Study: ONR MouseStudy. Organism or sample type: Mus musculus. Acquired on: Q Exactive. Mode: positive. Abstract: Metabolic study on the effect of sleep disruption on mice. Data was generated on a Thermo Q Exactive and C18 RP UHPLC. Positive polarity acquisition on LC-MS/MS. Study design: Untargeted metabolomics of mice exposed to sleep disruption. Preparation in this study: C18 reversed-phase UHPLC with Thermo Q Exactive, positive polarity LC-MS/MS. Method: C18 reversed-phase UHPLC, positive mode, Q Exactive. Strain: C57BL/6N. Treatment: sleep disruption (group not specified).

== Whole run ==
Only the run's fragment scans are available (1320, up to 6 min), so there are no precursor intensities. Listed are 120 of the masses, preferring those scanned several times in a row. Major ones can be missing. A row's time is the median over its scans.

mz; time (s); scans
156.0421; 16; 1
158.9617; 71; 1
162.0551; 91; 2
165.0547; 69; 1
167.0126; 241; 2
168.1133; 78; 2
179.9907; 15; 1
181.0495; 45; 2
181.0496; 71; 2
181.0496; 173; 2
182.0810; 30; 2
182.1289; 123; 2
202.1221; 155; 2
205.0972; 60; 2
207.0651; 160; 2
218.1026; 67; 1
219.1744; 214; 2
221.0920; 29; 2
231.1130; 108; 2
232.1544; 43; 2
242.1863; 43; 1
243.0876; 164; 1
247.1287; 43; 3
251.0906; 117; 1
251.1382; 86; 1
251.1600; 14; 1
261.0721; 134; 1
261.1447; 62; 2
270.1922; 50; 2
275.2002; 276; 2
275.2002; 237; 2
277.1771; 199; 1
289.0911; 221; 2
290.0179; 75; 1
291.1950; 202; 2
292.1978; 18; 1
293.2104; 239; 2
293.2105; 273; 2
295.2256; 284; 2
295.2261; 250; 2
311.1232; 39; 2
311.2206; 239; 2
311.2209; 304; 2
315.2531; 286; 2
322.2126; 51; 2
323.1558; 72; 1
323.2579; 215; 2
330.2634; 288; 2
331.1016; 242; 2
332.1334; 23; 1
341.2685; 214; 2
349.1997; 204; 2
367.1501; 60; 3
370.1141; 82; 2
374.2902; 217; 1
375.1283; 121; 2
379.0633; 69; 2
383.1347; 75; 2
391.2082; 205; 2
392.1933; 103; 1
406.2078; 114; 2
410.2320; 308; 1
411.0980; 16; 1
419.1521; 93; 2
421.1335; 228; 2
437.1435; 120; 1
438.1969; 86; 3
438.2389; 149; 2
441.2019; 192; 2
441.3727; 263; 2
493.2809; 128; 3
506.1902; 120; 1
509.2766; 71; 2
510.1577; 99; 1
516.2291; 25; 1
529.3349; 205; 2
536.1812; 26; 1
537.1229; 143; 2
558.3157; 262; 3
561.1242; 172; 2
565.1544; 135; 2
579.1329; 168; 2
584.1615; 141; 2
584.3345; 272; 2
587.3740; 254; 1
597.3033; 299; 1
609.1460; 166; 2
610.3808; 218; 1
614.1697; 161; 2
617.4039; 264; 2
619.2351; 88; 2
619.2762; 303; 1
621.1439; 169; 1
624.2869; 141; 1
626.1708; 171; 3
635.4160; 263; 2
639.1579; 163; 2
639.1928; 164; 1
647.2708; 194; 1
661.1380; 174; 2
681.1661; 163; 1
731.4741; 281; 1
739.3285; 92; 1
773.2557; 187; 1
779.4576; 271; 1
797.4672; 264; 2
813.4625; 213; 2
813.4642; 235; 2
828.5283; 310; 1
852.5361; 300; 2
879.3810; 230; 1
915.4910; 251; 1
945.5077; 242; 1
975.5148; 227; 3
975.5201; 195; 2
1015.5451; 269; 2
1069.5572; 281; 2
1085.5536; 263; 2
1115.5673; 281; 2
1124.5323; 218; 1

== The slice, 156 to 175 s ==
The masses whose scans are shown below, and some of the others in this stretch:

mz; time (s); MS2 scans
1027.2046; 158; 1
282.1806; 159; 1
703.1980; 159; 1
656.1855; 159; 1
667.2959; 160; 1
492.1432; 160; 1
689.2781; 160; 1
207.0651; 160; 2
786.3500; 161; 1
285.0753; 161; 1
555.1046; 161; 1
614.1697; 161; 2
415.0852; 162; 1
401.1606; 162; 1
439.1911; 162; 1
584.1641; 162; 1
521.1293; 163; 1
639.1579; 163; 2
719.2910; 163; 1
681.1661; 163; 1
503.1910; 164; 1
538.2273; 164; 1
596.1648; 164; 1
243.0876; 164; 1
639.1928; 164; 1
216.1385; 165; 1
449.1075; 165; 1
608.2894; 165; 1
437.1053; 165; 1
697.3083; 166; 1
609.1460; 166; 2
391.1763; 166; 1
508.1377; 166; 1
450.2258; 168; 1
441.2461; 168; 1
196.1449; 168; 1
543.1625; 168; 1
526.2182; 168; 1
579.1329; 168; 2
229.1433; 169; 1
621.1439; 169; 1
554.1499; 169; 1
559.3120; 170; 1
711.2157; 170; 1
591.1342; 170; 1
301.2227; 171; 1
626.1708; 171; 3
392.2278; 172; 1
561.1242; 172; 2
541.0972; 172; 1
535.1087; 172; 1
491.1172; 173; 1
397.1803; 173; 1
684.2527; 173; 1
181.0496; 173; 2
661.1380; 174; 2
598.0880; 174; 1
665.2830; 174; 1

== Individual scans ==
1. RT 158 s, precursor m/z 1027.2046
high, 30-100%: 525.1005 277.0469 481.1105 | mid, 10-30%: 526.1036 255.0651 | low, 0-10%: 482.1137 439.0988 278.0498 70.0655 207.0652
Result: Tentative composition C48H44NaO24+.
Peak assignments: 207.0652 C11H11O4+ | 255.0651 C15H11O4+ | 277.0469 C15H10NaO4+

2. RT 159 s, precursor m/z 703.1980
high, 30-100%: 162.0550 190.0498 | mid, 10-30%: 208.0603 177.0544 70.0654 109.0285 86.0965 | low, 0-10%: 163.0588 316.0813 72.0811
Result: C24H39N4O18S+ fits the precursor's mass; [M+H]+ of C24H38N4O18S. Structure not assigned.
Peak assignments: 70.0654 C4H8N+ | 72.0811 C4H10N+ | 86.0965 C5H12N+ | 109.0285 C6H5O2+ | 162.0550 C9H8NO2+ | 177.0544 C10H9O3+ | 190.0498 C10H8NO3+ | 208.0603 C10H10NO4+

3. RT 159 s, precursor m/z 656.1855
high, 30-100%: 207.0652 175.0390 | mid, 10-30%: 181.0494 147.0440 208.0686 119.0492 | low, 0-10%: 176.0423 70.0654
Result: Likely formula C28H30O17 ([M+NH4]+, ion C28H34NO17+). Class: Organooxygen compounds.
Peak assignments: 119.0492 C8H7O+ | 147.0440 C9H7O2+ | 175.0390 C10H7O3+ | 181.0494 C9H9O4+ | 207.0652 C11H11O4+

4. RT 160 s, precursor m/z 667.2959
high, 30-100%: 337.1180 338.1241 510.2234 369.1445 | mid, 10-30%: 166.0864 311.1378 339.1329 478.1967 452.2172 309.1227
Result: Likely formula C34H42N4O10 ([M+H]+, ion C34H43N4O10+).
Peak assignments: 166.0864 C9H12NO2+ | 309.1227 C18H17N2O3+ | 311.1378 C18H19N2O3+ | 337.1180 C19H17N2O4+ | 339.1329 C19H19N2O4+ | 369.1445 C20H21N2O5+ | 452.2172 C25H30N3O5+ | 478.1967 C26H28N3O6+ | 510.2234 C27H32N3O7+

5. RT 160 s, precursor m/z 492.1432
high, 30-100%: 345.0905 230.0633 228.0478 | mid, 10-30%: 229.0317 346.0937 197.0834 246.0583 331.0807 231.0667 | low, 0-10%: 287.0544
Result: Formula candidates: C22H26N3O8S+ 0.09. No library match.

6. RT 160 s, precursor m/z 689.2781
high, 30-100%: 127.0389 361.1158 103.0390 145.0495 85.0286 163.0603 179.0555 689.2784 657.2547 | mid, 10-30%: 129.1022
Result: Elutes with scan 4, and the two masses fit one molecule, C34H42N4O10, as [M+H]+ there and [M+Na]+ here. The ion is then C34H42N4NaO10+.
Peak assignments: 85.0286 C4H5O2+ | 103.0390 C4H7O3+ | 127.0389 C6H7O3+ | 129.1022 C6H13N2O+ | 145.0495 C6H9O4+ | 163.0603 C6H11O5+ | 657.2547 C33H38N4NaO9+ (loss of CH4O) | 689.2784 precursor

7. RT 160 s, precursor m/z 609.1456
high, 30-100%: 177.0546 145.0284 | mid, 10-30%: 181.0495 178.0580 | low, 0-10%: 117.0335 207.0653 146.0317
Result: Tentative composition C27H29O16+.
Peak assignments: 117.0335 C8H5O+ | 145.0284 C9H5O2+ | 177.0546 C10H9O3+ | 181.0495 C9H9O4+ | 207.0653 C11H11O4+

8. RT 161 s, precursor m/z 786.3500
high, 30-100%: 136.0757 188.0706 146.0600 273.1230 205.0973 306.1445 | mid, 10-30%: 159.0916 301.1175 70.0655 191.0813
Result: Small ions: 159.0916 C10H11N2+, 70.0655 C4H8N+. Commonly read as 159.0916 (tryptophan immonium), though other structures fit. No confident formula. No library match.

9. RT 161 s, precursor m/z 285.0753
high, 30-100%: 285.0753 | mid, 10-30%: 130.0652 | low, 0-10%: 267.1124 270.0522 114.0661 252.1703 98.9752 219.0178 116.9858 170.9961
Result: Small ions: 130.0652 C9H8N+. Commonly read as 130.0652 (indole methylene), though other structures fit. No confident formula. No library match.

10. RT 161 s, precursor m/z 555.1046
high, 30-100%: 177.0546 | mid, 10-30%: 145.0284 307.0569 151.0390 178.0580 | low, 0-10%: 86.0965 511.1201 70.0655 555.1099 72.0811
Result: Small ions: 86.0965 C5H12N+, 70.0655 C4H8N+. Formula candidates: C17H23N4O17+ 0.10. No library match.

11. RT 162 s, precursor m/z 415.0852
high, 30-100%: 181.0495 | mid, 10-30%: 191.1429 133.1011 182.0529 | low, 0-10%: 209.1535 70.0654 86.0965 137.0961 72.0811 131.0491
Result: Small ions: 133.1011 C10H13+, 86.0965 C5H12N+, 72.0811 C4H10N+, 70.0654 C4H8N+. Formula candidates: C11H20N4O11P+ 0.18. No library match.

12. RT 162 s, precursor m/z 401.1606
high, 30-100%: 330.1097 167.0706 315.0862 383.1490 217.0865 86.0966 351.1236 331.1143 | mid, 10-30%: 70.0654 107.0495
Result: Mass differences fit H2O to 383.1490. Formula candidates: C23H21N4O3+ 0.60. If C23H21N4O3+: fragment formulas: 383.1490 C23H19N4O2+, 351.1236 C22H15N4O+, 315.0862 C18H11N4O2+, 217.0865 C13H13O3+, 167.0706 C9H11O3+, 107.0495 C7H7O+, 86.0966 C5H12N+, 70.0654 C4H8N+. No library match.

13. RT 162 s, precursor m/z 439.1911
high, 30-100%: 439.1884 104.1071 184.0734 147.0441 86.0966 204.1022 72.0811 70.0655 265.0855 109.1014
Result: Small ions: 109.1014 C8H13+, 104.1071 C5H14NO+, 86.0966 C5H12N+, 72.0811 C4H10N+, 70.0655 C4H8N+. Commonly read as 104.1071 (choline), 70.0655 (proline immonium), though other structures fit. No confident formula. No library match.

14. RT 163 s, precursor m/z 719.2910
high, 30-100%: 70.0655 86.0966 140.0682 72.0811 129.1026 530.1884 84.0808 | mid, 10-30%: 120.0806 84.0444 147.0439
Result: Small ions: 129.1026 C6H13N2O+, 120.0806 C8H10N+, 86.0966 C5H12N+, 84.0808 C5H10N+, 84.0444 C4H6NO+, 72.0811 C4H10N+, 70.0655 C4H8N+. Commonly read as 120.0806 (phenylalanine immonium), 86.0966 (leucine or isoleucine immonium), 84.0808 (lysine or pipecolate immonium), though other structures fit. No confident formula. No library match.

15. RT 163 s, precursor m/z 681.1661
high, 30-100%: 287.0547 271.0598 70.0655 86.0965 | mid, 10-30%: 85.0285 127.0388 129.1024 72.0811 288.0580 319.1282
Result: Small ions: 129.1024 C6H13N2O+, 86.0965 C5H12N+, 85.0285 C4H5O2+, 72.0811 C4H10N+, 70.0655 C4H8N+. Commonly read as 86.0965 (leucine or isoleucine immonium), 70.0655 (proline immonium), though other structures fit. No confident formula. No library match.

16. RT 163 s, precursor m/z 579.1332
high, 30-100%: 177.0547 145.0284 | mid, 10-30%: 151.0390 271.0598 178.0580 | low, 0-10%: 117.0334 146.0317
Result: Tentative composition C26H27O15+.
Peak assignments: 117.0334 C8H5O+ | 145.0284 C9H5O2+ | 151.0390 C8H7O3+ | 177.0547 C10H9O3+ | 271.0598 C15H11O5+

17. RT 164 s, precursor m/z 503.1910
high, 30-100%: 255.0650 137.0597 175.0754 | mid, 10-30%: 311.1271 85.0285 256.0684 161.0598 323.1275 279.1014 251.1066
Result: The ion is C26H31O10+.
Peak assignments: 85.0285 C4H5O2+ | 137.0597 C8H9O2+ | 161.0598 C10H9O2+ | 175.0754 C11H11O2+ | 251.1066 C17H15O2+ | 255.0650 C15H11O4+ | 279.1014 C18H15O3+ | 311.1271 C19H19O4+ | 323.1275 C20H19O4+

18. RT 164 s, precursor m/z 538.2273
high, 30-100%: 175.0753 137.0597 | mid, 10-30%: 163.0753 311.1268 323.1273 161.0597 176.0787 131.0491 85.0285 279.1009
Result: The ion is C26H36NO11+. Class: 2-arylbenzofuran flavonoids.
Peak assignments: 85.0285 C4H5O2+ | 131.0491 C9H7O+ | 137.0597 C8H9O2+ | 161.0597 C10H9O2+ | 163.0753 C10H11O2+ | 175.0753 C11H11O2+ | 279.1009 C18H15O3+ | 311.1268 C19H19O4+

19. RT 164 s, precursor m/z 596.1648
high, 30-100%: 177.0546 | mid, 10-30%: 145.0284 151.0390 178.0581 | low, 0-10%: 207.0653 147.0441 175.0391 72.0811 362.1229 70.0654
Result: The ion is C26H30NO15+.
Peak assignments: 145.0284 C9H5O2+ | 147.0441 C9H7O2+ | 151.0390 C8H7O3+ | 175.0391 C10H7O3+ | 177.0546 C10H9O3+ | 207.0653 C11H11O4+

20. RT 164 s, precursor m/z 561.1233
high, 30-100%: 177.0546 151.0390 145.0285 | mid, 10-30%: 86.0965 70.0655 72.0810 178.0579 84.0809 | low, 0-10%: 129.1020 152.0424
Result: Small ions: 86.0965 C5H12N+, 84.0809 C5H10N+, 72.0810 C4H10N+, 70.0655 C4H8N+. Commonly read as 86.0965 (leucine or isoleucine immonium), 70.0655 (proline immonium), though other structures fit. No confident formula. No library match.

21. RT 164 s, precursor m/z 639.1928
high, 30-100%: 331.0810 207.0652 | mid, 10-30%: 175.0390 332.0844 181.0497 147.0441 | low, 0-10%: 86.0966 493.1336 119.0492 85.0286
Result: Likely formula C29H34O16 ([M+H]+, ion C29H35O16+). Class: Flavonoids.
Peak assignments: 85.0286 C4H5O2+ | 119.0492 C8H7O+ | 147.0441 C9H7O2+ | 175.0390 C10H7O3+ | 181.0497 C9H9O4+ | 207.0652 C11H11O4+ | 331.0810 C17H15O7+ | 493.1336 C23H25O12+

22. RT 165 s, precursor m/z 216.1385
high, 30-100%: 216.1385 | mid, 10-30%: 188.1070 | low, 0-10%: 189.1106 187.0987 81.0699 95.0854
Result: Likely formula C14H17NO ([M+H]+, ion C14H18NO+).
Peak assignments: 81.0699 C6H9+ | 95.0854 C7H11+ | 188.1070 C12H14NO+ (loss of C2H4) | 216.1385 precursor

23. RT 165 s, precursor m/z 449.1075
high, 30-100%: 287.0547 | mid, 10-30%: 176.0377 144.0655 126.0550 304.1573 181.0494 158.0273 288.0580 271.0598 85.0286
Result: The ion is C21H21O11+.
Peak assignments: 85.0286 C4H5O2+ | 181.0494 C9H9O4+ | 271.0598 C15H11O5+ | 287.0547 C15H11O6+

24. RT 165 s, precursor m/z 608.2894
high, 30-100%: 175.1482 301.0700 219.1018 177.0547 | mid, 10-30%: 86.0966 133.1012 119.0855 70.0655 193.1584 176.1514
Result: The ion is C27H46NO14+.
Peak assignments: 119.0855 C9H11+ | 133.1012 C10H13+ | 175.1482 C13H19+ | 177.0547 C10H9O3+ | 193.1584 C13H21O+ | 219.1018 C13H15O3+ | 301.0700 C16H13O6+

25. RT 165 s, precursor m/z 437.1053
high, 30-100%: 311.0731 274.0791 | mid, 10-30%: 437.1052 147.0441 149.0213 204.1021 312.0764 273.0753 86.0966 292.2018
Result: Small ions: 86.0966 C5H12N+. No confident formula. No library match.

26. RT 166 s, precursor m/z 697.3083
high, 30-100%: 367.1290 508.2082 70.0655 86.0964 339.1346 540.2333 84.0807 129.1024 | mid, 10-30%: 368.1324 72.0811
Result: Small ions: 86.0964 C5H12N+, 84.0807 C5H10N+, 72.0811 C4H10N+, 70.0655 C4H8N+. Commonly read as 86.0964 (leucine or isoleucine immonium), 84.0807 (lysine or pipecolate immonium), 70.0655 (proline immonium), though other structures fit. No confident formula. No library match.

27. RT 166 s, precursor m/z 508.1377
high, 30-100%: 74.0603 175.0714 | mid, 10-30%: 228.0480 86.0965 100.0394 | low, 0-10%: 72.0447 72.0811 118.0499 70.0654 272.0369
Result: Small ions: 118.0499 C4H8NO3+, 100.0394 C4H6NO2+, 86.0965 C5H12N+, 74.0603 C3H8NO+, 72.0811 C4H10N+, 72.0447 C3H6NO+, 70.0654 C4H8N+. No confident formula. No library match.

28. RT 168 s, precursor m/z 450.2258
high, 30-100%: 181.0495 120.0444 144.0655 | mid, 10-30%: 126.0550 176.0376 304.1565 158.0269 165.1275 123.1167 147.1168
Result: Likely formula C19H35N3O7S ([M+H]+, ion C19H36N3O7S+). This scan alone may not settle the call.
Peak assignments: 120.0444 C7H6NO+ | 123.1167 C9H15+ | 126.0550 C6H8NO2+ | 144.0655 C6H10NO3+ | 147.1168 C11H15+ | 158.0269 C6H8NO2S+ | 165.1275 C11H17O+ | 176.0376 C6H10NO3S+ | 181.0495 C9H9O4+ | 304.1565 C14H26NO4S+

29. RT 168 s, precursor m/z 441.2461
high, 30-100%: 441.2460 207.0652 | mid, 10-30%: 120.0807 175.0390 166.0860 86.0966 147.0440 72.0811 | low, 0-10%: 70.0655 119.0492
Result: Small ions: 120.0807 C8H10N+, 86.0966 C5H12N+, 72.0811 C4H10N+, 70.0655 C4H8N+. Commonly read as 120.0807 (phenylalanine immonium), 70.0655 (proline immonium), though other structures fit. No confident formula. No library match.

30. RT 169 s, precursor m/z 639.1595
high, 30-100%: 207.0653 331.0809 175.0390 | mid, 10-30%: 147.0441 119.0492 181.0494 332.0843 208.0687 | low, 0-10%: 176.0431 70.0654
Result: Elutes with scan 3, and the two masses fit one molecule, C28H30O17, as [M+NH4]+ there and [M+H]+ here. That would make the ion C28H31O17+.
Peak assignments: 119.0492 C8H7O+ | 147.0441 C9H7O2+ | 175.0390 C10H7O3+ | 181.0494 C9H9O4+ | 207.0653 C11H11O4+ | 331.0809 C17H15O7+

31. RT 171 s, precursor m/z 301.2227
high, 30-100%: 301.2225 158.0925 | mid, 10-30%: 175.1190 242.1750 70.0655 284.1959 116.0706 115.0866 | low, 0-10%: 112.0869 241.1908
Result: Likely formula C14H28N4O3 ([M+H]+, ion C14H29N4O3+). Class: Carboxylic acids and derivatives.
Candidates for C14H28N4O3 [M+H]+, with the chance of each: 5-(diaminomethylideneamino)-2-(octanoylamino)pentanoic acid, CCCCCCCC(=O)NC(CCCNC(=N)N)C(=O)O (in silico), p=12% | other, p=88%
Peak assignments: 70.0655 C4H8N+ | 112.0869 C5H10N3+ | 115.0866 C5H11N2O+ | 116.0706 C5H10NO2+ | 158.0925 C6H12N3O2+ | 175.1190 C6H15N4O2+ | 241.1908 C13H25N2O2+ (loss of CH4N2O) | 242.1750 C13H24NO3+ (loss of CH5N3) | 284.1959 C14H26N3O3+ (loss of NH3) | 301.2225 precursor

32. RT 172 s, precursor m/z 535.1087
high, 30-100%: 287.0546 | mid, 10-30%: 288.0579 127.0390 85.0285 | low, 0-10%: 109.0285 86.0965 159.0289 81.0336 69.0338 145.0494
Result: Likely UNII-Y21Y84KXUM, O=C(O)CC(=O)OCC1OC(Oc2c(-c3ccc(O)cc3)oc3cc(O)cc(O)c3c2=O)C(O)C(O)C1O or a close isomer (C24H22O14, [M+H]+). Class: Flavonoids.
Peak assignments: 69.0338 C4H5O+ | 81.0336 C5H5O+ | 85.0285 C4H5O2+ | 109.0285 C6H5O2+ | 127.0390 C6H7O3+ | 145.0494 C6H9O4+ | 159.0289 C6H7O5+ | 287.0546 C15H11O6+

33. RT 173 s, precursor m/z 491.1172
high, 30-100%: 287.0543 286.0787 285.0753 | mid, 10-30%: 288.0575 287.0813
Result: The ion is C23H23O12+.
Peak assignments: 285.0753 C16H13O5+ | 287.0543 C15H11O6+

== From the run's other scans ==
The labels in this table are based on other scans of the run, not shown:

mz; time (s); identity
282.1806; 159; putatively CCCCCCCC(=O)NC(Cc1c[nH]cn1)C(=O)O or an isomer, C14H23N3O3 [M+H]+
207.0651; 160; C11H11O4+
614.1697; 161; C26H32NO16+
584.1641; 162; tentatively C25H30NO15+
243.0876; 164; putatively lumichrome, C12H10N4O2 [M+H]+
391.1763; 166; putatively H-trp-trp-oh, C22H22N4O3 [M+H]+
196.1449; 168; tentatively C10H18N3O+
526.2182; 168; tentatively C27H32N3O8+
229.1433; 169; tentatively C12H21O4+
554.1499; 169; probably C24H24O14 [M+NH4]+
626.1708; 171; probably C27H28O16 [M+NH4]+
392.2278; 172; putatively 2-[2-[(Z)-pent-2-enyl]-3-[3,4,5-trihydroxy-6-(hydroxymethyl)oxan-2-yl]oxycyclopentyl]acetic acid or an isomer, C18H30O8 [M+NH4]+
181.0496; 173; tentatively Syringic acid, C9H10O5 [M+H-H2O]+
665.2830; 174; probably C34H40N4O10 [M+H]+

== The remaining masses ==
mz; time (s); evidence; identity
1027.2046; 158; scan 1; tentatively C48H44NaO24+
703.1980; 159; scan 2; probably C24H38N4O18S [M+H]+
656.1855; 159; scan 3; probably C28H30O17 [M+NH4]+
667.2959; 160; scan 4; probably C34H42N4O10 [M+H]+
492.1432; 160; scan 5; unlabelled
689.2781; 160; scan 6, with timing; probably [M+Na]+ of the molecule that gives 667.2959 (C34H42N4O10)
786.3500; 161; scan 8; unlabelled
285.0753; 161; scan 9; unlabelled
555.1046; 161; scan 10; unlabelled
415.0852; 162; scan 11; unlabelled
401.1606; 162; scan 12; unlabelled
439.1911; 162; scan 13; unlabelled
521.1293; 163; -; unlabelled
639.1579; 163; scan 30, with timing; probably [M+H]+ of the molecule that gives 656.1855 (C28H30O17)
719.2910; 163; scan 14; unlabelled
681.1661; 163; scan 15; unlabelled
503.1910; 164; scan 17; C26H31O10+
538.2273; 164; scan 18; C26H36NO11+
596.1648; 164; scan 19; C26H30NO15+
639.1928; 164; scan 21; probably C29H34O16 [M+H]+
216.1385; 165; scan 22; probably C14H17NO [M+H]+
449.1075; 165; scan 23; C21H21O11+
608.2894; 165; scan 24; C27H46NO14+
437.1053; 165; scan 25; unlabelled
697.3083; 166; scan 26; unlabelled
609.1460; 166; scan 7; tentatively C27H29O16+
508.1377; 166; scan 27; unlabelled
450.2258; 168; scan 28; probably C19H35N3O7S [M+H]+
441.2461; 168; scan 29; unlabelled
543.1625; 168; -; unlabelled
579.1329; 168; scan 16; tentatively C26H27O15+
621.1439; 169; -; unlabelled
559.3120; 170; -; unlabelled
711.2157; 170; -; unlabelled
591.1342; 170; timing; probably [M+H-H2O]+ of the molecule that gives 626.1708 (C27H28O16)
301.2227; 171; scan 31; probably C14H28N4O3 [M+H]+
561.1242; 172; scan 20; unlabelled
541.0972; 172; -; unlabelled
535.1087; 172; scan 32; likely UNII-Y21Y84KXUM or an isomer, C24H22O14 [M+H]+
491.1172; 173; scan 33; C23H23O12+
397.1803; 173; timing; probably [M+Na]+ of the molecule that gives 392.2278 (C18H30O8)
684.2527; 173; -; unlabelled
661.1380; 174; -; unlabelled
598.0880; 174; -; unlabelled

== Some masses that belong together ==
- At 159 s, 2 masses probably come from one molecule, C28H30O17: 656.1855 [M+NH4]+ and 639.1579 [M+H]+.
- At 160 s, 2 masses probably come from one molecule, C34H42N4O10: 667.2959 [M+H]+ and 689.2781 [M+Na]+.
- At 171 s, 2 masses probably come from one molecule, C27H28O16: 626.1708 [M+NH4]+ and 591.1342 [M+H-H2O]+.
- At 172 s, 2 masses probably come from one molecule, putatively 2-[2-[(Z)-pent-2-enyl]-3-[3,4,5-trihydroxy-6-(hydroxymethyl)oxan-2-yl]oxycyclopentyl]acetic acid or an isomer (C18H30O8): 392.2278 [M+NH4]+ and 397.1803 [M+Na]+.